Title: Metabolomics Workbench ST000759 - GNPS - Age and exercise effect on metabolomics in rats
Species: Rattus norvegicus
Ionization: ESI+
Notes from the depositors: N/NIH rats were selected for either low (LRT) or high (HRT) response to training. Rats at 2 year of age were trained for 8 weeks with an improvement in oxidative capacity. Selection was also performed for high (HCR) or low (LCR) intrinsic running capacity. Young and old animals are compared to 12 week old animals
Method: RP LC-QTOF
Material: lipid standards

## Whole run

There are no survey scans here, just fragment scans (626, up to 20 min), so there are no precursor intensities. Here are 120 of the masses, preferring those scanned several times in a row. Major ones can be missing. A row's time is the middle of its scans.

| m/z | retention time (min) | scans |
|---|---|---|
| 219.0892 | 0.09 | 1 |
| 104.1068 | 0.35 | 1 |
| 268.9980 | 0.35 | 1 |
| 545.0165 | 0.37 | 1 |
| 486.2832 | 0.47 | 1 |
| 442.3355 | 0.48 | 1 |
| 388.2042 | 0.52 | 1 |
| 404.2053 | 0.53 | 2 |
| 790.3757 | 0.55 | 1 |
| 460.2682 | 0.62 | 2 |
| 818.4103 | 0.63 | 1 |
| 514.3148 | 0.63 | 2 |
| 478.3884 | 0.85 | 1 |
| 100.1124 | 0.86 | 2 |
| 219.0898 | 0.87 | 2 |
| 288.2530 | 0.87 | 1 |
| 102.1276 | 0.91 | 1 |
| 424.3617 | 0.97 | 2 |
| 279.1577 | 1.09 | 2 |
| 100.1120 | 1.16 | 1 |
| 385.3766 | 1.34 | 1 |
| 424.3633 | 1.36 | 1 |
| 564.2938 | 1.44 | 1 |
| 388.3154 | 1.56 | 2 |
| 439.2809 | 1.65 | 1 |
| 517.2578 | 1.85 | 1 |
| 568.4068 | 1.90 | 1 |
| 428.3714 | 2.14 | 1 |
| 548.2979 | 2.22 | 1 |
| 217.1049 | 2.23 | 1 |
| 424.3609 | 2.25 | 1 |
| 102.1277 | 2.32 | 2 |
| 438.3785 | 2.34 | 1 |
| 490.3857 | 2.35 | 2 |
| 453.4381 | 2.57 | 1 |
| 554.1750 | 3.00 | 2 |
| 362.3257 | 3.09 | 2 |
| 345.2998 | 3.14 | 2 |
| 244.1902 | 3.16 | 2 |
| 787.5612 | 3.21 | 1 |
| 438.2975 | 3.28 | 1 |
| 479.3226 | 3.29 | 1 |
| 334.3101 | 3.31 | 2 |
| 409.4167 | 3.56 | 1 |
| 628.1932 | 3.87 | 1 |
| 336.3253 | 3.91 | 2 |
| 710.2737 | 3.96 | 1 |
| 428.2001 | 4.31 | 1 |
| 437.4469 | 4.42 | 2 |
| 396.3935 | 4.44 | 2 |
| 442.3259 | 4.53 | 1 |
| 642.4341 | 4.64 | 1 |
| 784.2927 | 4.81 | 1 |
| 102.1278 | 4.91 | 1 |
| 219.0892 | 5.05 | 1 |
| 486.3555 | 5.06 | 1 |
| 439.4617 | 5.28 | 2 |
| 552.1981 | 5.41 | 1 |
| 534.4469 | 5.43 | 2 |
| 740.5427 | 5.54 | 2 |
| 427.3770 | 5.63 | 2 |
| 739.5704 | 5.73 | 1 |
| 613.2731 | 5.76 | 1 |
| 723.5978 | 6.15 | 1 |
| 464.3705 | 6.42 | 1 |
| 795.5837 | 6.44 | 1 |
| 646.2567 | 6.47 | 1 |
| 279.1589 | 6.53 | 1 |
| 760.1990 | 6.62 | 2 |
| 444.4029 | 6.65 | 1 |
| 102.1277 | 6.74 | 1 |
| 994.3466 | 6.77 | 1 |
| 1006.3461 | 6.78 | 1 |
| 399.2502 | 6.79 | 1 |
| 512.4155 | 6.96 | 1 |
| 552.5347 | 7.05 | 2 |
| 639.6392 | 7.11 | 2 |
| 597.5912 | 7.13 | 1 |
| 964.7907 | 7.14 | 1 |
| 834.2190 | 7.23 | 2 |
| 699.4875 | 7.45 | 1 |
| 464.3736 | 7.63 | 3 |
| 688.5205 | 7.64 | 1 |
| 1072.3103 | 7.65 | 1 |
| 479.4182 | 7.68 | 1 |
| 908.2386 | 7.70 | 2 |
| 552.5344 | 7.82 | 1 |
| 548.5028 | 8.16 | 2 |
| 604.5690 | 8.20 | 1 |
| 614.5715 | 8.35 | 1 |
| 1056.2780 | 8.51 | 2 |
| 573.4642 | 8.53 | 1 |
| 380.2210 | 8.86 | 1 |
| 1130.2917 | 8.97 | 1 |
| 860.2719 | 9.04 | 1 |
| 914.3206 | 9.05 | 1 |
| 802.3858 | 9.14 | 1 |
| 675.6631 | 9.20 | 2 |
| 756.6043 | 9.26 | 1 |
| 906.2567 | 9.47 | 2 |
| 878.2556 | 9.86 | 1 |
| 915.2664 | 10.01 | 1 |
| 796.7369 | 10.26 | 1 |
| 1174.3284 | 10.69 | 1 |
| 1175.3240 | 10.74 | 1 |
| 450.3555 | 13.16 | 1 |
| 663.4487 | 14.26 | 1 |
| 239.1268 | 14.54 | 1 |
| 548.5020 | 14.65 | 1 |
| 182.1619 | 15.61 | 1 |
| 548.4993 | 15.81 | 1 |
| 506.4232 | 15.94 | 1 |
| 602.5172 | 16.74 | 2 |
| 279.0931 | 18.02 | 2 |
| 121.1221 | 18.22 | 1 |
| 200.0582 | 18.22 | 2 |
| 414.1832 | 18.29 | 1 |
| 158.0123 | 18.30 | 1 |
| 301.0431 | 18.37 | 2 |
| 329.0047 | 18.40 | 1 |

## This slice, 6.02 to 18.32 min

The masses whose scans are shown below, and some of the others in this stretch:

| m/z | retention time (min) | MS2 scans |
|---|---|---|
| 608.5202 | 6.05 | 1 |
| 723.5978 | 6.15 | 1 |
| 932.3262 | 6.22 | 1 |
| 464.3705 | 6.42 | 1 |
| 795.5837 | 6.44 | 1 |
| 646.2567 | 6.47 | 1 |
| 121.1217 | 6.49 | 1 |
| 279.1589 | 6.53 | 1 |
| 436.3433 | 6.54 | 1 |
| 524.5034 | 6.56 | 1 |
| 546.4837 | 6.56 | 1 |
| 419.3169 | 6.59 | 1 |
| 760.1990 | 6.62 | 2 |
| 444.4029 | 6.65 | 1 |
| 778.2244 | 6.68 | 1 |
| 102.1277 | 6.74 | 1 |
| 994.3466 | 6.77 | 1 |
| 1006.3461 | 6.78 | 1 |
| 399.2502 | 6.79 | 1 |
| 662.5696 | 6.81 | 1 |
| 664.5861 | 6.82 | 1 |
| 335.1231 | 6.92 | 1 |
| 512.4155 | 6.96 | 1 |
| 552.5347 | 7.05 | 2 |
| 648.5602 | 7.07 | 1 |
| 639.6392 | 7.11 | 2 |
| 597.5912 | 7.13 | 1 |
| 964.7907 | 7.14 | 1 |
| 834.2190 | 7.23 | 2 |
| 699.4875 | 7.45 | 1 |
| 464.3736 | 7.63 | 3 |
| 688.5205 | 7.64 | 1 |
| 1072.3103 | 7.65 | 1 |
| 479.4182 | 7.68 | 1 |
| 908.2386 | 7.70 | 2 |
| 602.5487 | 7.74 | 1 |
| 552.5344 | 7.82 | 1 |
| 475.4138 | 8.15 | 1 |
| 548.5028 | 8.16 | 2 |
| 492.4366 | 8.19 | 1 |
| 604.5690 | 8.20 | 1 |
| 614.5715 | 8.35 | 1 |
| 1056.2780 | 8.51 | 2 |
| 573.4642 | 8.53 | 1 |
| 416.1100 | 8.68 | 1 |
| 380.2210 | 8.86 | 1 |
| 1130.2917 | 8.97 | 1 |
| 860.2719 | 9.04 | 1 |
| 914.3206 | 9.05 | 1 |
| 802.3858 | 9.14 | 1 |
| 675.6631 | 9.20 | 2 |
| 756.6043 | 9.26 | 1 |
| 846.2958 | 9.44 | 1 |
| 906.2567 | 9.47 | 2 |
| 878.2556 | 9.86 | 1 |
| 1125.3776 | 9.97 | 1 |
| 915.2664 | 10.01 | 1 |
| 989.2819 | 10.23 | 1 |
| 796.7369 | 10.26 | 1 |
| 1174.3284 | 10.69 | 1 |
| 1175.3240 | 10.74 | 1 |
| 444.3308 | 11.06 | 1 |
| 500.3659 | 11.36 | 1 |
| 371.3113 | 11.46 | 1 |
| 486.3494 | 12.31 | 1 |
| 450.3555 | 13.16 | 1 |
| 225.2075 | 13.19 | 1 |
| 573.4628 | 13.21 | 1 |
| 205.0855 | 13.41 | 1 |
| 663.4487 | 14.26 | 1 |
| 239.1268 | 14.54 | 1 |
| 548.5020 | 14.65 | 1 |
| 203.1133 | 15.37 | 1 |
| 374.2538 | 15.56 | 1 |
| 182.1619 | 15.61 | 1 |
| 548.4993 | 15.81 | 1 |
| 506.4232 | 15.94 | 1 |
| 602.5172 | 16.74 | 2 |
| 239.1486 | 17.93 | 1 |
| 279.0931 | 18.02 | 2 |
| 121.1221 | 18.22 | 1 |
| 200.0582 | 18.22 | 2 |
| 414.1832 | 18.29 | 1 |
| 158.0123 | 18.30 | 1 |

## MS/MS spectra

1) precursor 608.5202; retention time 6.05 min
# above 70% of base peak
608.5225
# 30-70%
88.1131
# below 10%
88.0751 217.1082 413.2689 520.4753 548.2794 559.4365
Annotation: Best ion formula, uncertain: C37H70NO5+. Confidence 0.51.
Peaks:
88.0751 = C4H10NO+
88.1131 = C5H14N+
217.1082 = C10H17O5+
520.4753 = C33H62NO3+ loss of C4H8O2
608.5225 = C37H70NO5+ precursor

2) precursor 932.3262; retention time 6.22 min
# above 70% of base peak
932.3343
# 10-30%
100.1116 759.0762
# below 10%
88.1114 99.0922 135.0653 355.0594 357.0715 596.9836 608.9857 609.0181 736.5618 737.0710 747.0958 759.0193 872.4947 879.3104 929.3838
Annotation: Small ions: 100.1116 C6H14N+, 99.0922 C5H11N2+, 88.1114 C5H14N+.

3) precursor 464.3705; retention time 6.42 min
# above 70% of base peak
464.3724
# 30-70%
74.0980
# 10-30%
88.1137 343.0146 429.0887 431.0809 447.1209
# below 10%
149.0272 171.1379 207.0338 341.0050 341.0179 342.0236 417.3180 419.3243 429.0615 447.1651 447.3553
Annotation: Best ion formula, uncertain: C28H50NO4+. This scan alone may not settle the call.

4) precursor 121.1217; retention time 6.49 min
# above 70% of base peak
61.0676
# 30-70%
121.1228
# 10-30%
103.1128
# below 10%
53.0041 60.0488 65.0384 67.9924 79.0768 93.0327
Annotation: Best ion formula, uncertain: C6H17O2+. Much of the strong signal is not assigned to this ion.

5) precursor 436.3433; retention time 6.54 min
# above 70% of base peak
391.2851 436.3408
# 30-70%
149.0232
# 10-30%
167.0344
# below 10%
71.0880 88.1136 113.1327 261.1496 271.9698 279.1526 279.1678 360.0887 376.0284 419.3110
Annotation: Best ion formula, uncertain: C26H46NO4+. This ion alone may not settle the call. Confidence 0.69.
Peaks:
149.0232 = C8H5O3+
167.0344 = C8H7O4+
391.2851 = C24H39O4+ loss of C2H7N
436.3408 = C26H46NO4+ precursor

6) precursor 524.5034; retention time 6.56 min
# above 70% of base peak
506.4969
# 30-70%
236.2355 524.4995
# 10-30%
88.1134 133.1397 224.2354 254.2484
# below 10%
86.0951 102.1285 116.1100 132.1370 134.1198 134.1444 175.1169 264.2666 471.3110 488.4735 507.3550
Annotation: Likely the lipid Cer 33:1;O2 (C33H65NO3, [M+H]+). This scan alone may not settle the call. Confidence 0.72.
Peaks:
88.1134 = C5H14N+
102.1285 = C6H16N+
132.1370 = C7H18NO+
224.2354 = C15H30N+
236.2355 = C16H30N+
254.2484 = C16H32NO+
506.4969 = C33H64NO2+ loss of H2O
524.4995 = C33H66NO3+ precursor

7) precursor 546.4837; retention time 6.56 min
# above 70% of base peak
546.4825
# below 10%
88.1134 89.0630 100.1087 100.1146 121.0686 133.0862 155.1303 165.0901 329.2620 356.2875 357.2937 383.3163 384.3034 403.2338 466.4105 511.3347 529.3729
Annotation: Elutes with scan 6, and the two masses fit one molecule, C33H65NO3, as [M+H]+ there and [M+Na]+ here. That would make the ion C33H65NNaO3+.

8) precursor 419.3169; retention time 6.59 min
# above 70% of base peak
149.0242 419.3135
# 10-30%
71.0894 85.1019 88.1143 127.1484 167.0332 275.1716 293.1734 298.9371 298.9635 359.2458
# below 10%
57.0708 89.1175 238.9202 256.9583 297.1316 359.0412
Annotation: Best ion formula, uncertain: C26H43O4+. Confidence 0.80.
Peaks:
57.0708 = C4H9+
85.1019 = C6H13+
127.1484 = C9H19+
149.0242 = C8H5O3+
167.0332 = C8H7O4+
293.1734 = C17H25O4+
419.3135 = C26H43O4+ precursor

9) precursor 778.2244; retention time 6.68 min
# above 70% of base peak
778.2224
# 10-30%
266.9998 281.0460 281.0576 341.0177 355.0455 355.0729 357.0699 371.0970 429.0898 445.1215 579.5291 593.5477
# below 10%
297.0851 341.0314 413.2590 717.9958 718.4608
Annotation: Reads as siloxane background ion. This scan alone may not settle the call. Confidence 0.93.

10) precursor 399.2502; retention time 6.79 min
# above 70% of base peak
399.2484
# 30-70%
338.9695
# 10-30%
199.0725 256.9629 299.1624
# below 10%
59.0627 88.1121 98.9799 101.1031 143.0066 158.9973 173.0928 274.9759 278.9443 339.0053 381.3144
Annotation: Best ion formula, uncertain: C18H40O7P+.

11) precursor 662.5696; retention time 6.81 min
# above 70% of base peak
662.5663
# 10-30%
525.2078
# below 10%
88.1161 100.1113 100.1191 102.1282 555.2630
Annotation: Small ions: 102.1282 C6H16N+, 100.1113 C6H14N+.

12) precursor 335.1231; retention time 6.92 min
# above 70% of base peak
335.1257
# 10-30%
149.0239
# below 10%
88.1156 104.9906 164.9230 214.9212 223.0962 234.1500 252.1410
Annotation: Tentatively Benzyl butyl phthalate, CCCCOC(=O)c1ccccc1C(=O)OCc1ccccc1 or a related isomer (C19H20O4, [M+Na]+). This ion alone may not settle the call. Confidence 0.61.
Peaks:
149.0239 = C8H5O3+
223.0962 = C12H15O4+
335.1257 = C19H20NaO4+ precursor

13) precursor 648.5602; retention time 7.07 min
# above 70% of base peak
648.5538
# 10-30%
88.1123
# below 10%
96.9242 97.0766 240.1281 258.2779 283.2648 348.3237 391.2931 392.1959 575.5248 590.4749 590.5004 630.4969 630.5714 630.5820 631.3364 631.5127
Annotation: Small ions: 97.0766 C5H9N2+, 88.1123 C5H14N+.

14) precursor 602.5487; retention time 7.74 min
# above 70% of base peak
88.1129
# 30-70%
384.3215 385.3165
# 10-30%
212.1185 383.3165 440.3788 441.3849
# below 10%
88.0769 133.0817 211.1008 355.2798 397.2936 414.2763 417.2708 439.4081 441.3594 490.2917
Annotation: The ion is C37H73NNaO3+. This ion alone may not settle the call.

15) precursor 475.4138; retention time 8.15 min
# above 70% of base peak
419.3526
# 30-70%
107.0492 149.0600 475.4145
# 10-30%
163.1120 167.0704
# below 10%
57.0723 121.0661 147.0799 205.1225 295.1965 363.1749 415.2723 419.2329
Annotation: Tentatively octadecyl 3-(3-tert-butyl-4-hydroxyphenyl)propanoate, CCCCCCCCCCCCCCCCCCOC(=O)CCc1ccc(O)c(C(C)(C)C)c1 or a related isomer (C31H54O3, [M+H]+). Confidence 0.58.
Peaks:
107.0492 = C7H7O+
149.0600 = C9H9O2+
163.1120 = C11H15O+
167.0704 = C9H11O3+
205.1225 = C13H17O2+
419.3526 = C27H47O3+ loss of C4H8
475.4145 = C31H55O3+ precursor

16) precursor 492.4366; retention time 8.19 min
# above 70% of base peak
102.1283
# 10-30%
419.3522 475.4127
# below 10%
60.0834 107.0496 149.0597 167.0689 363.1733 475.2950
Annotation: Comes out with scan 15, and together they fit one molecule, C31H54O3, as [M+H]+ there and [M+NH4]+ here. From this scan alone: Precursor loses NH3 to 475.4127. Formula candidates: C31H58NO3+ 0.66. Under C31H58NO3+: fragment formulas: 475.4127 C31H55O3+, 419.3522 C27H47O3+, 149.0597 C9H9O2+, 107.0496 C7H7O+.

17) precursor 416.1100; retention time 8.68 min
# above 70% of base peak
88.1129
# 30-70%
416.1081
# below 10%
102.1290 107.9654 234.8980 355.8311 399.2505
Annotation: Small ions: 88.1129 C5H14N+. Formula candidates: C20H22N3O3S2+ 0.21.

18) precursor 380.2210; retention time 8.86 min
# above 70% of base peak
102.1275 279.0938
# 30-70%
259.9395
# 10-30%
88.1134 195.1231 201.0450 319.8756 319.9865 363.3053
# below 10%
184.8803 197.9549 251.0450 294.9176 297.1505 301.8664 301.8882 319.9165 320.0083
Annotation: Small ions: 102.1275 C6H16N+, 88.1134 C5H14N+.

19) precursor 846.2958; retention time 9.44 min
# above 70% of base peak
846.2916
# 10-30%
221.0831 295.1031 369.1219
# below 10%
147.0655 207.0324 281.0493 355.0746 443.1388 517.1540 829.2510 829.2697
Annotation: Reads as siloxane background ion. Confidence 0.95.

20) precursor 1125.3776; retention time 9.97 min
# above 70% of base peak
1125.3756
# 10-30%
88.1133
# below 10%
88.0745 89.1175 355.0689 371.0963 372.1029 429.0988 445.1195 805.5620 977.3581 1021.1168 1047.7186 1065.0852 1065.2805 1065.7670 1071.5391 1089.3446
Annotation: Small ions: 88.1133 C5H14N+, 88.0745 C4H10NO+.

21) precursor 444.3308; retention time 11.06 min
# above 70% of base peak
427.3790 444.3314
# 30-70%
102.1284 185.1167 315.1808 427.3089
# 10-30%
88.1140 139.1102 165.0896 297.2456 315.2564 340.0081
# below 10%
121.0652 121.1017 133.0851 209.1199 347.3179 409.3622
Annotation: Small ions: 121.1017 C9H13+, 102.1284 C6H16N+.

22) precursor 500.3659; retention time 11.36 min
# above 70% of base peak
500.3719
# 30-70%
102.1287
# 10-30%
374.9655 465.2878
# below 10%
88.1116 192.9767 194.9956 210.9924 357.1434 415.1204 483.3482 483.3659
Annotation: Small ions: 102.1287 C6H16N+, 88.1116 C5H14N+.

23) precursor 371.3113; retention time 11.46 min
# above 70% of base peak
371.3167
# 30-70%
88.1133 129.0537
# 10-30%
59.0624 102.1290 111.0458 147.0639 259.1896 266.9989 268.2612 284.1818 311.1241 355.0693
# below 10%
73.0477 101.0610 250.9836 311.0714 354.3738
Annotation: Small ions: 102.1290 C6H16N+, 101.0610 C5H9O2+, 88.1133 C5H14N+.

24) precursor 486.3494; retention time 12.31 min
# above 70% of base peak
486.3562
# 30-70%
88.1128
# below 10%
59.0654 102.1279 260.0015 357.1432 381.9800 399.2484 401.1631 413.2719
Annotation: Small ions: 102.1279 C6H16N+, 88.1128 C5H14N+.

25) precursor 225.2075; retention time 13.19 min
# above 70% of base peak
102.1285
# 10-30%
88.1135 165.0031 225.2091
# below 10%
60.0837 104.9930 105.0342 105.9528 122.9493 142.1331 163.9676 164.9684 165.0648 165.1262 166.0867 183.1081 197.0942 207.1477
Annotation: Small ions: 102.1285 C6H16N+, 88.1135 C5H14N+. Formula candidates: C12H25N4+ 0.10.

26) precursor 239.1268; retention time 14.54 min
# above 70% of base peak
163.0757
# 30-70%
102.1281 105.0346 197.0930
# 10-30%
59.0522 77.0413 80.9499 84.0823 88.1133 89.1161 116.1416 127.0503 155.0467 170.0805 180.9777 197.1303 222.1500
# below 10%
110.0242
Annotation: Small ions: 102.1281 C6H16N+, 88.1133 C5H14N+.

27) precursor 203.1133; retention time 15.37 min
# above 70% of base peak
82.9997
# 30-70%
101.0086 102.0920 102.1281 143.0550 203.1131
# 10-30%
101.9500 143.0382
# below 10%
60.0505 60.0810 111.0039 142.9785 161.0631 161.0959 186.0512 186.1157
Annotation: Small ions: 60.0810 C3H10N+.

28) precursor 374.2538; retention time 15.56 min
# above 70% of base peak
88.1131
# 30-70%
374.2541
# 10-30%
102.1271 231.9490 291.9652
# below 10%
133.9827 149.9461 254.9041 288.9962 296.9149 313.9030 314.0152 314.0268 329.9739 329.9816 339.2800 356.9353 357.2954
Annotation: Small ions: 102.1271 C6H16N+, 88.1131 C5H14N+.

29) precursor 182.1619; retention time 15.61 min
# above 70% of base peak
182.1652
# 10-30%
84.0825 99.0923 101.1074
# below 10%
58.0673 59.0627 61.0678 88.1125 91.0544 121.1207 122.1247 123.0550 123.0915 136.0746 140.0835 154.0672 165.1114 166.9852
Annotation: Small ions: 101.1074 C5H13N2+, 88.1125 C5H14N+.

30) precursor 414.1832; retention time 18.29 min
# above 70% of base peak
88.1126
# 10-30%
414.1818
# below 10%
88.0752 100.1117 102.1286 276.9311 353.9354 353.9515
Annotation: Small ions: 102.1286 C6H16N+, 88.1126 C5H14N+. Formula candidates: C22H28N3O3S+ 0.40.

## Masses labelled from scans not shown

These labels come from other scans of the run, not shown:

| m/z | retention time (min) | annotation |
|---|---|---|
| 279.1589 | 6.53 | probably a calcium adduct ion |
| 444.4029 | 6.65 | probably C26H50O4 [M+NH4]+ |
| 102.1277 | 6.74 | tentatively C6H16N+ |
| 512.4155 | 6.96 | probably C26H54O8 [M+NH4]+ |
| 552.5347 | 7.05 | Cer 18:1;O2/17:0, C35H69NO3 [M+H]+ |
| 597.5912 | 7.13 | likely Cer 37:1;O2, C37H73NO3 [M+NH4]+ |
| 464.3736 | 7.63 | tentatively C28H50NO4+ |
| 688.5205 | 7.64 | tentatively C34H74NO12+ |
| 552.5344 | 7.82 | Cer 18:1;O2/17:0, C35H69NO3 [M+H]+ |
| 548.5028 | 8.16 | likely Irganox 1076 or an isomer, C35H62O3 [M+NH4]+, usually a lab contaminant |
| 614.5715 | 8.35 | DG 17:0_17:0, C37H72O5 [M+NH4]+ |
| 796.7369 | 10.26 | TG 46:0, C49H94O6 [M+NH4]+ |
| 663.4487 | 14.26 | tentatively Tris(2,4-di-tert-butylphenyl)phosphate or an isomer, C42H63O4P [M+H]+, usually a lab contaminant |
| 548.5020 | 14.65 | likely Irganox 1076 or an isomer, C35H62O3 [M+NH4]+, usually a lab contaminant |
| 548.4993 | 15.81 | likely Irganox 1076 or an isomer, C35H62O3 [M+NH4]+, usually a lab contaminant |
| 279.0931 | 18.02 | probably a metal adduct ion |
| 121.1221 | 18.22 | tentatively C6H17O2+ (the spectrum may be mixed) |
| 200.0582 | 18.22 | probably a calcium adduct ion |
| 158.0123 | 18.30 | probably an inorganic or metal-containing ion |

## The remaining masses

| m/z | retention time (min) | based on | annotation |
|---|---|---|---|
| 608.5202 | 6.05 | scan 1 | tentatively C37H70NO5+ |
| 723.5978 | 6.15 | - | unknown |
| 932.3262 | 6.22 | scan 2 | unknown |
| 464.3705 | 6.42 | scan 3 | tentatively C28H50NO4+ |
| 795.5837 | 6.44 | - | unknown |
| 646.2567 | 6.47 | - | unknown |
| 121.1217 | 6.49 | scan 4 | tentatively C6H17O2+ (the spectrum may be mixed) |
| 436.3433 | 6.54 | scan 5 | tentatively C26H46NO4+ |
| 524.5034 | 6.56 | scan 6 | likely Cer 33:1;O2, C33H65NO3 [M+H]+ |
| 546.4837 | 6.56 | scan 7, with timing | probably [M+Na]+ of the molecule that gives 524.5034 (likely Cer 33:1;O2) |
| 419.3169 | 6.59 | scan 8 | tentatively C26H43O4+ |
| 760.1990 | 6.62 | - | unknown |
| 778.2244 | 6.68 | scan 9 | probably a siloxane background ion |
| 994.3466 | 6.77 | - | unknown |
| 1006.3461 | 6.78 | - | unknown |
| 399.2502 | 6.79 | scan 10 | tentatively C18H40O7P+ |
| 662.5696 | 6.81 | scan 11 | unknown |
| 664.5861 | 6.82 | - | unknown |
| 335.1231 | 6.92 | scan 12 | tentatively Benzyl butyl phthalate or an isomer, C19H20O4 [M+Na]+, usually a lab contaminant |
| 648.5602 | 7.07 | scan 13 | unknown |
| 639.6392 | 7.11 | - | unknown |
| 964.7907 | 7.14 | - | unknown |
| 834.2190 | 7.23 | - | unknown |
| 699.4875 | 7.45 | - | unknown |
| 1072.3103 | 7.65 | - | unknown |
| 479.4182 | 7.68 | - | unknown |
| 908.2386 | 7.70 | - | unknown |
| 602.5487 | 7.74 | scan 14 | probably C37H73NNaO3+ |
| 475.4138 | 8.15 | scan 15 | tentatively octadecyl 3-(3-tert-butyl-4-hydroxyphenyl)propanoate or an isomer, C31H54O3 [M+H]+, usually a lab contaminant |
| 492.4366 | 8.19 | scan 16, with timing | probably [M+NH4]+ of the molecule that gives 475.4138 (C31H54O3), usually a lab contaminant |
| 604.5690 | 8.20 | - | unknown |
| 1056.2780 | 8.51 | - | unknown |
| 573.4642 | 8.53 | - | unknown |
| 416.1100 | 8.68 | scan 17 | unknown |
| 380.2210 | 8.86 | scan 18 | unknown |
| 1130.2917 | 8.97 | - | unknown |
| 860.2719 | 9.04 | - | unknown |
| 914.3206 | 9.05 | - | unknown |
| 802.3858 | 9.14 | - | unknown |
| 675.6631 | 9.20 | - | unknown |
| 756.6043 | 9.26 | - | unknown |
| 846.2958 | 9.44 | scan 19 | probably a siloxane background ion |
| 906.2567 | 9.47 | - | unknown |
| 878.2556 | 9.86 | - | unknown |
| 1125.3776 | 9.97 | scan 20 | unknown |
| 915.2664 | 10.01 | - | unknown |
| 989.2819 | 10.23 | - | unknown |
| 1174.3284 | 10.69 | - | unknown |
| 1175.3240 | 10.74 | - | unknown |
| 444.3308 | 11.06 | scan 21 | unknown |
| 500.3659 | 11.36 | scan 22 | unknown |
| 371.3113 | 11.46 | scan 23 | unknown |
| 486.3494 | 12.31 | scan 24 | unknown |
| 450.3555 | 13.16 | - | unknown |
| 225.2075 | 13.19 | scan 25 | unknown |
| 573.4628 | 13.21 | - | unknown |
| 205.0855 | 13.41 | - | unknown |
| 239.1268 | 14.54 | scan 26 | unknown |
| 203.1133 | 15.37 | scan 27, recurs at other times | unknown (perhaps background, or a peak's tail) |
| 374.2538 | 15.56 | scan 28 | unknown |
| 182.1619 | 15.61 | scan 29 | unknown |
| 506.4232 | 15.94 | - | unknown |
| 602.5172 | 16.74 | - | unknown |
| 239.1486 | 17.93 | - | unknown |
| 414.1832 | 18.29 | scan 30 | unknown |

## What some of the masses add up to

- At 6.56 min, 2 masses probably come from one molecule, likely Cer 33:1;O2 (C33H65NO3): 524.5034 [M+H]+ and 546.4837 [M+Na]+.
- At 8.15 min, 2 masses probably come from one molecule, tentatively octadecyl 3-(3-tert-butyl-4-hydroxyphenyl)propanoate or an isomer (C31H54O3), usually a lab contaminant: 475.4138 [M+H]+ and 492.4366 [M+NH4]+.